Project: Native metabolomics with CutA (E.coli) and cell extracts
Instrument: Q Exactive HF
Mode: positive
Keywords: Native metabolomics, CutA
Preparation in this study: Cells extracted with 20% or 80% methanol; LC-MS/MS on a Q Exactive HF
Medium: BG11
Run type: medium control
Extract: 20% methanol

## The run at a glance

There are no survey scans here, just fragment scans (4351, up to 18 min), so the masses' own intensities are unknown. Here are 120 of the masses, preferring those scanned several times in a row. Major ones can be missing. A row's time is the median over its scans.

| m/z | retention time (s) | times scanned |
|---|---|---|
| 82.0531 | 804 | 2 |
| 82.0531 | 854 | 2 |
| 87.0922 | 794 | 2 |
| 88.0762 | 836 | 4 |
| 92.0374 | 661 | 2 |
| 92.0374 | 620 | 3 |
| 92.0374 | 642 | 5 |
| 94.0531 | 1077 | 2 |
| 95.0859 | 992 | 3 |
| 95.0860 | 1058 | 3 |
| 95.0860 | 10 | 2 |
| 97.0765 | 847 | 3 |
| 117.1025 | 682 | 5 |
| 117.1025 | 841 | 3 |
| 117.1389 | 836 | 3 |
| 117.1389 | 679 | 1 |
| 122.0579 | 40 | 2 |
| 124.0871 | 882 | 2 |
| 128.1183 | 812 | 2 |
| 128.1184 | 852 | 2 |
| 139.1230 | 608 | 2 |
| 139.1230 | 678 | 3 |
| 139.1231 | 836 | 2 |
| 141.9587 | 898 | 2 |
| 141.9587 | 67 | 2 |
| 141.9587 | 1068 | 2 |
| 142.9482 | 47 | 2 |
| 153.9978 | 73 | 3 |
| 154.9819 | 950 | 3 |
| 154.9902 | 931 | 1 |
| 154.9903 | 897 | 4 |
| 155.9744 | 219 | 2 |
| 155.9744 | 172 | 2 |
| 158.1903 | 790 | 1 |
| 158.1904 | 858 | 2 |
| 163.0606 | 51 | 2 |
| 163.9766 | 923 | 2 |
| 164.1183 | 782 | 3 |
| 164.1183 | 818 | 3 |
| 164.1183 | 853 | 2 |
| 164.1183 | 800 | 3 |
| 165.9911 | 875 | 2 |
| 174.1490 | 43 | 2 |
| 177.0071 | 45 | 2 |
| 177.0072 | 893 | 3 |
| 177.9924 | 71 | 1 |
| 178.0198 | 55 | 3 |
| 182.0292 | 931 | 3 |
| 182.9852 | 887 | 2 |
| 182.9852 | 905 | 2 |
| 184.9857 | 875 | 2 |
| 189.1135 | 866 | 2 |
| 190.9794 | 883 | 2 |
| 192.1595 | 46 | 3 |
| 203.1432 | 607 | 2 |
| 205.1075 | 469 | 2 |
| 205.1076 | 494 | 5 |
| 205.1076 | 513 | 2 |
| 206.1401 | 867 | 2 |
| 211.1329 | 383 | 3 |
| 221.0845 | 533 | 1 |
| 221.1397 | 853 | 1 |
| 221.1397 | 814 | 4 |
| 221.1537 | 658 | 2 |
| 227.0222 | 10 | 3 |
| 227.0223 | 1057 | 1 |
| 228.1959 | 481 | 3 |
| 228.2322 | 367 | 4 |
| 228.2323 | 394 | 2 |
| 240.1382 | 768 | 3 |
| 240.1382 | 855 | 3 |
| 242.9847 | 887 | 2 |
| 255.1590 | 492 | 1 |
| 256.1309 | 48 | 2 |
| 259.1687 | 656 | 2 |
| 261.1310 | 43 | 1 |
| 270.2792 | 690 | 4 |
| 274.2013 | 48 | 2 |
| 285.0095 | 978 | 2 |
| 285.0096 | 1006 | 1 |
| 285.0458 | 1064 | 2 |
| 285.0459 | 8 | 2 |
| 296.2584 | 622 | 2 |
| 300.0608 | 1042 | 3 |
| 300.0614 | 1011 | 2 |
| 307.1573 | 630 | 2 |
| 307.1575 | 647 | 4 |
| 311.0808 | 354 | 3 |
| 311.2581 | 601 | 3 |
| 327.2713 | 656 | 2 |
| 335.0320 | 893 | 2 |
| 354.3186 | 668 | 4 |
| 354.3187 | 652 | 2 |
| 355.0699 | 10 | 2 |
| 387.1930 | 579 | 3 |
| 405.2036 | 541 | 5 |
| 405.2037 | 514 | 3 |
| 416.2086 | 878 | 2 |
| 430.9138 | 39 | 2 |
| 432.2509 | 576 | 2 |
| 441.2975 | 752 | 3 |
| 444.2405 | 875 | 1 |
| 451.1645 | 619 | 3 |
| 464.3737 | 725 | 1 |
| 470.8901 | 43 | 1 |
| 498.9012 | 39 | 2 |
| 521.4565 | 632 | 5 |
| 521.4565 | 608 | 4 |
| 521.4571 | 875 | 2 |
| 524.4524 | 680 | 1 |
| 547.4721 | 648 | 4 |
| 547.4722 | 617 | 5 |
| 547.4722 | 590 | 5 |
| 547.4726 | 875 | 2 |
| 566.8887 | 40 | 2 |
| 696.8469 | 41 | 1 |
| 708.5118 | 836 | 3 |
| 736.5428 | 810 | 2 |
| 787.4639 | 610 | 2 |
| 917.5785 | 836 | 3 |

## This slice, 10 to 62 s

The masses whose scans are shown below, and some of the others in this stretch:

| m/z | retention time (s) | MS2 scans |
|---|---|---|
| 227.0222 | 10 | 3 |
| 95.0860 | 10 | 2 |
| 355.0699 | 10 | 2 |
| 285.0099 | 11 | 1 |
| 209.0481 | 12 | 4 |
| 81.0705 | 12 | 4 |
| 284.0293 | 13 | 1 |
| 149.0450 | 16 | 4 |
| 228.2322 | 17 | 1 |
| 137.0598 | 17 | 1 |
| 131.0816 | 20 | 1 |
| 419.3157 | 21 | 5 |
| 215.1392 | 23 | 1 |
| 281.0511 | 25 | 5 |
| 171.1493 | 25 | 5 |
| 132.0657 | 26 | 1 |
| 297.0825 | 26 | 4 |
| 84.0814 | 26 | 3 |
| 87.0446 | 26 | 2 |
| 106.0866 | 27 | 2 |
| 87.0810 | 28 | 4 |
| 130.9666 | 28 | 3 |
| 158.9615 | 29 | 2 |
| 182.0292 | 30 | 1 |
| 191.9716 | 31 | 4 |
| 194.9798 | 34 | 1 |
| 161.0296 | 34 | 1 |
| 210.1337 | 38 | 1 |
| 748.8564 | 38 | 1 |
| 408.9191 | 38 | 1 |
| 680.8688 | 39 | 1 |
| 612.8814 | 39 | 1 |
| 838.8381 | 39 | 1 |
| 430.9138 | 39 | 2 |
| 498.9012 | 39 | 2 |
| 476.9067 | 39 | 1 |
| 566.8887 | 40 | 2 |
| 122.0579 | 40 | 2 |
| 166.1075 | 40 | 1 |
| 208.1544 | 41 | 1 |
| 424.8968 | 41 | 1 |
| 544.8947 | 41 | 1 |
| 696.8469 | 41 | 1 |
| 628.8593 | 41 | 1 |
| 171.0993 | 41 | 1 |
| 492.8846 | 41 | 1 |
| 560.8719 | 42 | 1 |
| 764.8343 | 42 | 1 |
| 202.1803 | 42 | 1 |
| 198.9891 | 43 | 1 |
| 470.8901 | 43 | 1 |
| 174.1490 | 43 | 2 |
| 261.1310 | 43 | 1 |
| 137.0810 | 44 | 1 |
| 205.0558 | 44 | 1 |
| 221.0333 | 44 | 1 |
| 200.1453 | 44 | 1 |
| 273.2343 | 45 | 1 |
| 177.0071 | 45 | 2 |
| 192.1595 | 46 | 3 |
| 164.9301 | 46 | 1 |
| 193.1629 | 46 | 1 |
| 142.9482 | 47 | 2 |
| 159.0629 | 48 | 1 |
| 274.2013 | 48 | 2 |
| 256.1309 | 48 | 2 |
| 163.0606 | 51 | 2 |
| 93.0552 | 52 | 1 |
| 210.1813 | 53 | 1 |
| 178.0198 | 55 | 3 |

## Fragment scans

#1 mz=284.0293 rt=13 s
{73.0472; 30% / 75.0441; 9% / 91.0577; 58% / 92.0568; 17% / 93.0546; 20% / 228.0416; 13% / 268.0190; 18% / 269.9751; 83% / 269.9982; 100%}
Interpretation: Low-mass fragments fit 93.0546 C3H9O3+, 75.0441 C3H7O2+.

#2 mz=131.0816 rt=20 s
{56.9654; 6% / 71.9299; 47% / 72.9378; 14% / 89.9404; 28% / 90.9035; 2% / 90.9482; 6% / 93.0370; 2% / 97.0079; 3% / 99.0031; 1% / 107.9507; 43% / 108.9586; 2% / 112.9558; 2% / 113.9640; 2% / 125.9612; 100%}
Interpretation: Tentative composition C5H11N2O2+. Another ion of the same compound would help confirm this. Much of the strong signal is not assigned to this ion.

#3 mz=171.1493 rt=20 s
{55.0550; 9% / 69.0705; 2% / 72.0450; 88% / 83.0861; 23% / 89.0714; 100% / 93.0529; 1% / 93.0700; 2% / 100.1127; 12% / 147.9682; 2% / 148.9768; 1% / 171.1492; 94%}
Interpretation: Ion C9H19N2O+, likely [M+H]+ of C9H18N2O; structure open. Confidence 0.90.
Fragment ions: 171.1492 precursor | 100.1127 C6H14N+ loss of C3H5NO | 89.0714 C3H9N2O+ loss of C6H10 | 83.0861 C6H11+ loss of C3H8N2O | 72.0450 C3H6NO+ loss of C6H13N | 55.0550 C4H7+ loss of C5H12N2O
Structure candidates for C9H18N2O [M+H]+, most likely first: 3-Cyclohexyl-1,1-dimethylurea, CN(C)C(=O)NC1CCCCC1 (0.28) | other (0.72)

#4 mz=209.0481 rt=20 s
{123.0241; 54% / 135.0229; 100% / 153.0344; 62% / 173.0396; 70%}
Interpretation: Reads as calcium adduct ion (CaC9H13O3+). Confidence 0.54.

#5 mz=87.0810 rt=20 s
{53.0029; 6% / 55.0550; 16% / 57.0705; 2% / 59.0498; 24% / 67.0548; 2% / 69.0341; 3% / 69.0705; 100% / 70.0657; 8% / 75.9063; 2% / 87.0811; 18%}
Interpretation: Ion C5H11O+, likely [M+H]+ of C5H10O; structure open. Confidence 0.88.
Fragment ions: 87.0811 precursor | 69.0705 C5H9+ loss of H2O | 59.0498 C3H7O+ loss of C2H4 | 55.0550 C4H7+ loss of CH4O
Structure candidates for C5H10O [M+H]+, most likely first: Pentanal, CCCCC=O (0.28) | Cyclopentanol, OC1CCCC1 (0.06) | 1-Penten-3-ol, C=CC(O)CC (0.05) | Tetrahydropyran, C1CCOCC1 (0.05) | other (0.56)

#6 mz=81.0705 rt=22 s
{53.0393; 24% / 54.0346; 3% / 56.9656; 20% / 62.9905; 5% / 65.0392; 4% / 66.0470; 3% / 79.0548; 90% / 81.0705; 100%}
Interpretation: Neutral losses: C2H4 to 53.0393. Low-mass fragments fit 79.0548 C6H7+.

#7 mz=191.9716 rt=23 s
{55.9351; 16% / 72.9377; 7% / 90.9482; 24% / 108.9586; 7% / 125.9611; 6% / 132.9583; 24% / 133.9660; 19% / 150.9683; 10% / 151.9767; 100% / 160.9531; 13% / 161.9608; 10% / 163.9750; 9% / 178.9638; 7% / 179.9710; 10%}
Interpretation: Likely inorganic or metal-containing ion. Confidence 0.80.

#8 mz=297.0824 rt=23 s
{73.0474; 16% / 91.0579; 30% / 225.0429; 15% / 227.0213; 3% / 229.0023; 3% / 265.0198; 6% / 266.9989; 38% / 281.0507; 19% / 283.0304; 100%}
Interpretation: Reads as iron adduct ion (FeC10H25O4S+). Confidence 0.68.

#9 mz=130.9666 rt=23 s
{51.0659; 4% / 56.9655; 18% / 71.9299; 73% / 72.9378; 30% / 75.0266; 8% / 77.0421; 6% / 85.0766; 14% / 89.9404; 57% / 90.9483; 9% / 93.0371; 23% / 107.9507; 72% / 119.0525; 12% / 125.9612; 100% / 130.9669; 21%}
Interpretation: Likely inorganic or metal-containing ion. Confidence 0.80.

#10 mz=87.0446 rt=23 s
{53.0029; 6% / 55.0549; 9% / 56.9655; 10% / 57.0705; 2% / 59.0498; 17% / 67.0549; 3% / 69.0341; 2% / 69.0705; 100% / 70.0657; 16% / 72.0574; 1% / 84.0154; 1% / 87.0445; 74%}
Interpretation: Neutral losses: CO to 59.0498.

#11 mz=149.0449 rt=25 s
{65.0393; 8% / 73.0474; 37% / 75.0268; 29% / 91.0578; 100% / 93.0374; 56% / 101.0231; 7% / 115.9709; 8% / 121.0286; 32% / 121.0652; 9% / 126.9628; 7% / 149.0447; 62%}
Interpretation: Low-mass fragments fit 101.0231 C4H5O3+.

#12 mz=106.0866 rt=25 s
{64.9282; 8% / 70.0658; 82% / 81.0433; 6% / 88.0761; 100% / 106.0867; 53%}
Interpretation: Likely Diethanolamine, OCCNCCO (C4H11NO2, [M+H]+). Confidence 0.87. Class: Organonitrogen compounds.
Fragment ions: 106.0867 precursor | 88.0761 C4H10NO+ loss of H2O | 70.0658 C4H8N+ loss of 2 H2O
Structure candidates for C4H11NO2 [M+H]+, most likely first: Diethanolamine, OCCNCCO (0.87) | other (0.13)

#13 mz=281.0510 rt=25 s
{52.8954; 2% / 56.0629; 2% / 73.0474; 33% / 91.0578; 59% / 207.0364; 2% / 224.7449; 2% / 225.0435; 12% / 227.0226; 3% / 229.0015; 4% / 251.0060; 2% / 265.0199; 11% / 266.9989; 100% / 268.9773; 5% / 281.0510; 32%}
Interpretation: Likely siloxane background ion. Confidence 0.95.

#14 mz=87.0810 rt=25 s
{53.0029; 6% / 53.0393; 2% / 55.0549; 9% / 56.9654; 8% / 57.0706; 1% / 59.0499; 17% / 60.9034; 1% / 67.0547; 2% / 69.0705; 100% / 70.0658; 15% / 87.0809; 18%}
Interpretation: Neutral losses: H2O to 69.0705, C2H4 to 59.0499.

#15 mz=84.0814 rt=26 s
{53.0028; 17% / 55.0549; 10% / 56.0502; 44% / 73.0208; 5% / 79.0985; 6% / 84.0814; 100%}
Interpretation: Tentative composition C5H10N+. Confidence 0.88.
Fragment ions: 84.0814 precursor | 56.0502 C3H6N+ loss of C2H4 | 55.0549 C4H7+ loss of CH3N
Structure candidates for C5H9N [M+H]+, most likely first: 2-methyl-1-azabicyclo[1.1.1]pentane, CC1C2CN1C2 (0.06) | 1,2,3,6-Tetrahydropyridine, C1=CCNCC1 (0.06) | 2-Methylbutyronitrile, CCC(C)C#N (0.05) | other (0.83)

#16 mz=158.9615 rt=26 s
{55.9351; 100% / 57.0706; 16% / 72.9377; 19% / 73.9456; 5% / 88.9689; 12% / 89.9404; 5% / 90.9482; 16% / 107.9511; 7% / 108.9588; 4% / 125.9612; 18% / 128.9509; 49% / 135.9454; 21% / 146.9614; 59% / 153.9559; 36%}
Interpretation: Likely salt cluster ion. Confidence 0.80.

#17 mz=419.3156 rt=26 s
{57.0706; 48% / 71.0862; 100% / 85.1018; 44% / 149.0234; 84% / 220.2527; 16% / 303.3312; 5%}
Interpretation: Low-mass fragments fit 149.0234 C8H5O3+, 85.1018 C6H13+. Often a marker: 149.0234 (phthalate); isomers are possible.

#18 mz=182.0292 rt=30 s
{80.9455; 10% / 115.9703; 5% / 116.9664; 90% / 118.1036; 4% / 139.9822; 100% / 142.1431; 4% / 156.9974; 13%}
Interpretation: Likely inorganic or metal-containing ion. Confidence 0.80.

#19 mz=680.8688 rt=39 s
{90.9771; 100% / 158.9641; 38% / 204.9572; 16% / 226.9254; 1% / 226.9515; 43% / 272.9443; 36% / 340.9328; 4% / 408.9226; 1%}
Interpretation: Likely inorganic or metal-containing ion. Confidence 0.80.

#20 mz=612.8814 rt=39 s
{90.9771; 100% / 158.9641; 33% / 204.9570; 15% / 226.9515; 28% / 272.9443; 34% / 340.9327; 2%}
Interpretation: Likely inorganic or metal-containing ion. Confidence 0.80.

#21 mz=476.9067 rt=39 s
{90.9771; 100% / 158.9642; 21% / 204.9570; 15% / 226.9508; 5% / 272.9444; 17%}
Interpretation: Likely inorganic or metal-containing ion. Confidence 0.80.

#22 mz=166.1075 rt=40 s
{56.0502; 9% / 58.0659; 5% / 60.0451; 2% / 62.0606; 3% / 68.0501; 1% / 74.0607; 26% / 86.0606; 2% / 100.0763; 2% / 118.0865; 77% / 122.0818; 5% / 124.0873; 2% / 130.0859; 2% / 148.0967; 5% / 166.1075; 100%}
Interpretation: [M+H]+ of C6H15NO4; best candidate, uncertain: 2-hydroxy-N,N-bis(2-hydroxyethyl)ethanamine oxide, [O-][N+](CCO)(CCO)CCO. Confidence 0.62. Class: Organonitrogen compounds.
Fragment ions: 166.1075 precursor | 148.0967 C6H14NO3+ loss of H2O | 122.0818 C4H12NO3+ loss of C2H4O | 118.0865 C5H12NO2+ loss of CH4O2 | 74.0607 C3H8NO+ loss of C3H8O3 | 62.0606 C2H8NO+ loss of C4H8O3 | 58.0659 C3H8N+ loss of C3H8O4 | 56.0502 C3H6N+
Structure candidates for C6H15NO4 [M+H]+, most likely first: 2-hydroxy-N,N-bis(2-hydroxyethyl)ethanamine oxide, [O-][N+](CCO)(CCO)CCO (0.62) | other (0.38)

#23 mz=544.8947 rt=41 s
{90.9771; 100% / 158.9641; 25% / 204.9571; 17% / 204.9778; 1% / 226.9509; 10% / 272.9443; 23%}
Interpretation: Likely inorganic or metal-containing ion. Confidence 0.80.

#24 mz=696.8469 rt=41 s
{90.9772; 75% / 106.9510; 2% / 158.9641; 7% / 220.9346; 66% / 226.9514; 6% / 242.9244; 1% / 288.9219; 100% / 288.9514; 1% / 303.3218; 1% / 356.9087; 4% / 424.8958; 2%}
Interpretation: Likely inorganic or metal-containing ion. Confidence 0.80.

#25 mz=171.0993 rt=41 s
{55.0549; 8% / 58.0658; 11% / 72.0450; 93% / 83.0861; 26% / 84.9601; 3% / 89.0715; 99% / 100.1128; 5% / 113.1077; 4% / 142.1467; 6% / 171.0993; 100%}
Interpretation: Unknown.

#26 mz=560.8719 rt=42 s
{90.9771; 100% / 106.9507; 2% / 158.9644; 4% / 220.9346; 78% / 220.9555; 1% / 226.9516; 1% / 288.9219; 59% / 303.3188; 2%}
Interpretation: Likely inorganic or metal-containing ion. Confidence 0.80.

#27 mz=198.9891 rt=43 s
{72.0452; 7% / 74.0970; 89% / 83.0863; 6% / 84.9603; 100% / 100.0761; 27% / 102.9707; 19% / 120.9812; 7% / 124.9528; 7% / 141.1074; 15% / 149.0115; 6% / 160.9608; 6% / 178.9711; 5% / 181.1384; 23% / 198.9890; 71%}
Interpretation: No annotation.

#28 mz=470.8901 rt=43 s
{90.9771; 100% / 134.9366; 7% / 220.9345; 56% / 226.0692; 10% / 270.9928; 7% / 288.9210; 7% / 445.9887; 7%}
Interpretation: Likely inorganic or metal-containing ion. Confidence 0.80.

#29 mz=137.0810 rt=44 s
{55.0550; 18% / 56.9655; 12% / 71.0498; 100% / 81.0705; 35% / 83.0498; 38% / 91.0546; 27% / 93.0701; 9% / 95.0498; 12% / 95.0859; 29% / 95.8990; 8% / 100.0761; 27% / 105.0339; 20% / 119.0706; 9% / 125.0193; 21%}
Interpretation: Ion C5H13O4+, likely [M+H]+ of C5H12O4; structure open.

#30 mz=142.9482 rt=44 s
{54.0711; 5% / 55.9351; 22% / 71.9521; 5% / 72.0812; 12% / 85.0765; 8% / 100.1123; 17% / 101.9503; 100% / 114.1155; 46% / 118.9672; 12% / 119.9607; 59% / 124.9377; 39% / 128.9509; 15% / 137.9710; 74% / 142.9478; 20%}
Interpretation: Likely inorganic or metal-containing ion. Confidence 0.80.

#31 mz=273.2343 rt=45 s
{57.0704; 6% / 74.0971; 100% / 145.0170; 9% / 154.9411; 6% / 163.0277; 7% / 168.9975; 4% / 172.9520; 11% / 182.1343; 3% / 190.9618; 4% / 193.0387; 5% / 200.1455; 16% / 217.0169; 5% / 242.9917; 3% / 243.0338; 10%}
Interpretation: Low-mass fragments fit 74.0971 C4H12N+, 57.0704 C4H9+.

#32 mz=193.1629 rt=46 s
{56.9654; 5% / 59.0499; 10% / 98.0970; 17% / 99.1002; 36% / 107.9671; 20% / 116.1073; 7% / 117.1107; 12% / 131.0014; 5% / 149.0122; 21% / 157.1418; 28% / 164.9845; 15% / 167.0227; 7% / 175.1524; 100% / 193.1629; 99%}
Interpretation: Ion formula C9H22NO3+; adduct and structure open. The selected precursor is its M+1 isotope peak.

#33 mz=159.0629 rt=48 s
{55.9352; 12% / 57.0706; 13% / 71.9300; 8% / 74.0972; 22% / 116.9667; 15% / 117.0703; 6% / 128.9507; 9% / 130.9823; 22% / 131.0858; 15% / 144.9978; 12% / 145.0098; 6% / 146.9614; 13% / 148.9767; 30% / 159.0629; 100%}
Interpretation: Comes out with scan 29, and together they fit one molecule, C5H12O4, as [M+H]+ there and [M+Na]+ here. That would make the ion C5H12NaO4+.

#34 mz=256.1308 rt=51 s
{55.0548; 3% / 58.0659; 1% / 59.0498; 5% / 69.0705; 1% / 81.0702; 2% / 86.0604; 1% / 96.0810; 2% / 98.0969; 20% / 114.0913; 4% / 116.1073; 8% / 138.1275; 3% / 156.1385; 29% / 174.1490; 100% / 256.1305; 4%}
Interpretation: Low-mass fragments fit 174.1490 C9H20NO2+, 156.1385 C9H18NO+, 116.1073 C6H14NO+, 98.0969 C6H12N+. Ranked ion formulas (unconfirmed): C9H23NO5P+, score 0.17; C11H23KNO3+, score 0.09.

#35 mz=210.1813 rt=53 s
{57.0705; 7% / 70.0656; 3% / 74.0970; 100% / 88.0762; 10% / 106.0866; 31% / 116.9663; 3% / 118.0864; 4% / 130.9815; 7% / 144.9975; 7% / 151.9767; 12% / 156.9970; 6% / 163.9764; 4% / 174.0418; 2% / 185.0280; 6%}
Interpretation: Low-mass fragments fit 106.0866 C4H12NO2+, 74.0970 C4H12N+.

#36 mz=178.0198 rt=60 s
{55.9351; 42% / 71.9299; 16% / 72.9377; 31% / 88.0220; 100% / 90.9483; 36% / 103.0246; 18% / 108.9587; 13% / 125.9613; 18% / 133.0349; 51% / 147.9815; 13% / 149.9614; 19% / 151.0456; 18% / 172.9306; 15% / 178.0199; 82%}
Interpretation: Likely inorganic or metal-containing ion. Confidence 0.80.

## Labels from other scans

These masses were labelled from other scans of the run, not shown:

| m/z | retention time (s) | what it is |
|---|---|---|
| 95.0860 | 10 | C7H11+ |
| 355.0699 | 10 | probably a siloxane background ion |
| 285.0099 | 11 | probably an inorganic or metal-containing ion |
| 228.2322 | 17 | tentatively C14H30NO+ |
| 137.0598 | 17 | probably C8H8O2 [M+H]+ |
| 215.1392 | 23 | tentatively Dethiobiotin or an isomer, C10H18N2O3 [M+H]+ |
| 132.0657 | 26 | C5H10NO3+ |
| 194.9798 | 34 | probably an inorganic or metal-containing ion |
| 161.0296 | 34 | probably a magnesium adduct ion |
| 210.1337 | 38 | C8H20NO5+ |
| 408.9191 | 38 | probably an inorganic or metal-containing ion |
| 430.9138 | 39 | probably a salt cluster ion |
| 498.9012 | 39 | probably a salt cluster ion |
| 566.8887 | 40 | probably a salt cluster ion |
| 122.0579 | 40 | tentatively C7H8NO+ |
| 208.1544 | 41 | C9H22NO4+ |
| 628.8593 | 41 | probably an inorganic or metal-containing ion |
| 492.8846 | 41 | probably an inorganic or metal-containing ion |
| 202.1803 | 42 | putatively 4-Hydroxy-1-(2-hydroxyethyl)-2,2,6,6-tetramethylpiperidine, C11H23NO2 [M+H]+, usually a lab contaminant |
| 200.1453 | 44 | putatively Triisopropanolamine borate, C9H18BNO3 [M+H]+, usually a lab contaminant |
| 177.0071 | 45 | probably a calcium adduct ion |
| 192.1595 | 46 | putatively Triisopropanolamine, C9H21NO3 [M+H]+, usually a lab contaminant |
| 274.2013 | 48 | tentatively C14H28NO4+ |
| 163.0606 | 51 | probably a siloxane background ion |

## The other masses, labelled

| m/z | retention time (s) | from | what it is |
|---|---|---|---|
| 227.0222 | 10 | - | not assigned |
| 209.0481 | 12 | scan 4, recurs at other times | probably a calcium adduct ion (perhaps background, or a peak's tail) |
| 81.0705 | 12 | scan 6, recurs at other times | not assigned (perhaps background, or a peak's tail) |
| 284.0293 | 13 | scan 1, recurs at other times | not assigned (perhaps background, or a peak's tail) |
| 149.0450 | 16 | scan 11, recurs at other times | not assigned (perhaps background, or a peak's tail) |
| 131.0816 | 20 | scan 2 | tentatively C5H11N2O2+ (the spectrum may be mixed) |
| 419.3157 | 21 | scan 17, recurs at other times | not assigned (perhaps background, or a peak's tail) |
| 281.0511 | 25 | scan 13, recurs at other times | probably a siloxane background ion (perhaps background, or a peak's tail) |
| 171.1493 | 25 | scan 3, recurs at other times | probably C9H18N2O [M+H]+ (perhaps background, or a peak's tail) |
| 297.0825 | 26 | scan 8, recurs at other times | probably an iron adduct ion (perhaps background, or a peak's tail) |
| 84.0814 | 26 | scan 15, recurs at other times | tentatively C5H10N+ (perhaps background, or a peak's tail) |
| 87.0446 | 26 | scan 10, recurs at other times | not assigned (perhaps background, or a peak's tail) |
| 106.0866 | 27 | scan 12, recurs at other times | likely Diethanolamine, C4H11NO2 [M+H]+, usually a lab contaminant (perhaps background, or a peak's tail) |
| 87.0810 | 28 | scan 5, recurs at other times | probably C5H10O [M+H]+ (perhaps background, or a peak's tail) |
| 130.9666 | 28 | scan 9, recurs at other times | probably an inorganic or metal-containing ion (perhaps background, or a peak's tail) |
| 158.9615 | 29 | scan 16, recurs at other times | probably a salt cluster ion (perhaps background, or a peak's tail) |
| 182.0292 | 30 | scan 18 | probably an inorganic or metal-containing ion |
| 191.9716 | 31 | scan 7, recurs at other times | probably an inorganic or metal-containing ion (perhaps background, or a peak's tail) |
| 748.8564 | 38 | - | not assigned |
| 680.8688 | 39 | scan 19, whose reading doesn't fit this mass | not assigned |
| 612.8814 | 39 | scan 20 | probably an inorganic or metal-containing ion |
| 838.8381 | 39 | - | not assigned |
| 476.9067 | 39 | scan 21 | probably an inorganic or metal-containing ion |
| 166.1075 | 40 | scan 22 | tentatively 2-hydroxy-N,N-bis(2-hydroxyethyl)ethanamine oxide, C6H15NO4 [M+H]+, usually a lab contaminant |
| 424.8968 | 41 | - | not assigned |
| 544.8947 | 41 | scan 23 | probably an inorganic or metal-containing ion |
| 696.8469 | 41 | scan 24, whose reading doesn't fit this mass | not assigned |
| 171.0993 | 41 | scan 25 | not assigned |
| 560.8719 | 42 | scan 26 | probably an inorganic or metal-containing ion |
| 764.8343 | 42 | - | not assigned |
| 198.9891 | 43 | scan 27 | not assigned |
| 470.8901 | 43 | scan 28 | probably an inorganic or metal-containing ion |
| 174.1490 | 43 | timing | probably [M+H-H2O]+ of the molecule that gives 192.1595 (putatively Triisopropanolamine), usually a lab contaminant |
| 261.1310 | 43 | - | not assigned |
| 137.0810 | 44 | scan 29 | probably C5H12O4 [M+H]+ |
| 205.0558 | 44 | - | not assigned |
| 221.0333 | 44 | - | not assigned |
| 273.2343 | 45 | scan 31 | not assigned |
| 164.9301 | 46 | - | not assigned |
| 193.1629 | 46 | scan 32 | perhaps an isotope peak of C9H22NO3+ |
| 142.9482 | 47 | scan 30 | probably an inorganic or metal-containing ion |
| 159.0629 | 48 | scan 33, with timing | probably [M+Na]+ of the molecule that gives 137.0810 (C5H12O4) |
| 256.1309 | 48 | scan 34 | not assigned |
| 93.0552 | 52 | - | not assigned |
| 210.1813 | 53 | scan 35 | not assigned |
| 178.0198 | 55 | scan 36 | probably an inorganic or metal-containing ion |

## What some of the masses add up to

- At 44 s, 2 masses probably come from one molecule, C5H12O4: 137.0810 [M+H]+ and 159.0629 [M+Na]+.
- At 46 s, 2 masses probably come from one molecule, putatively Triisopropanolamine (C9H21NO3), usually a lab contaminant: 192.1595 [M+H]+ and 174.1490 [M+H-H2O]+.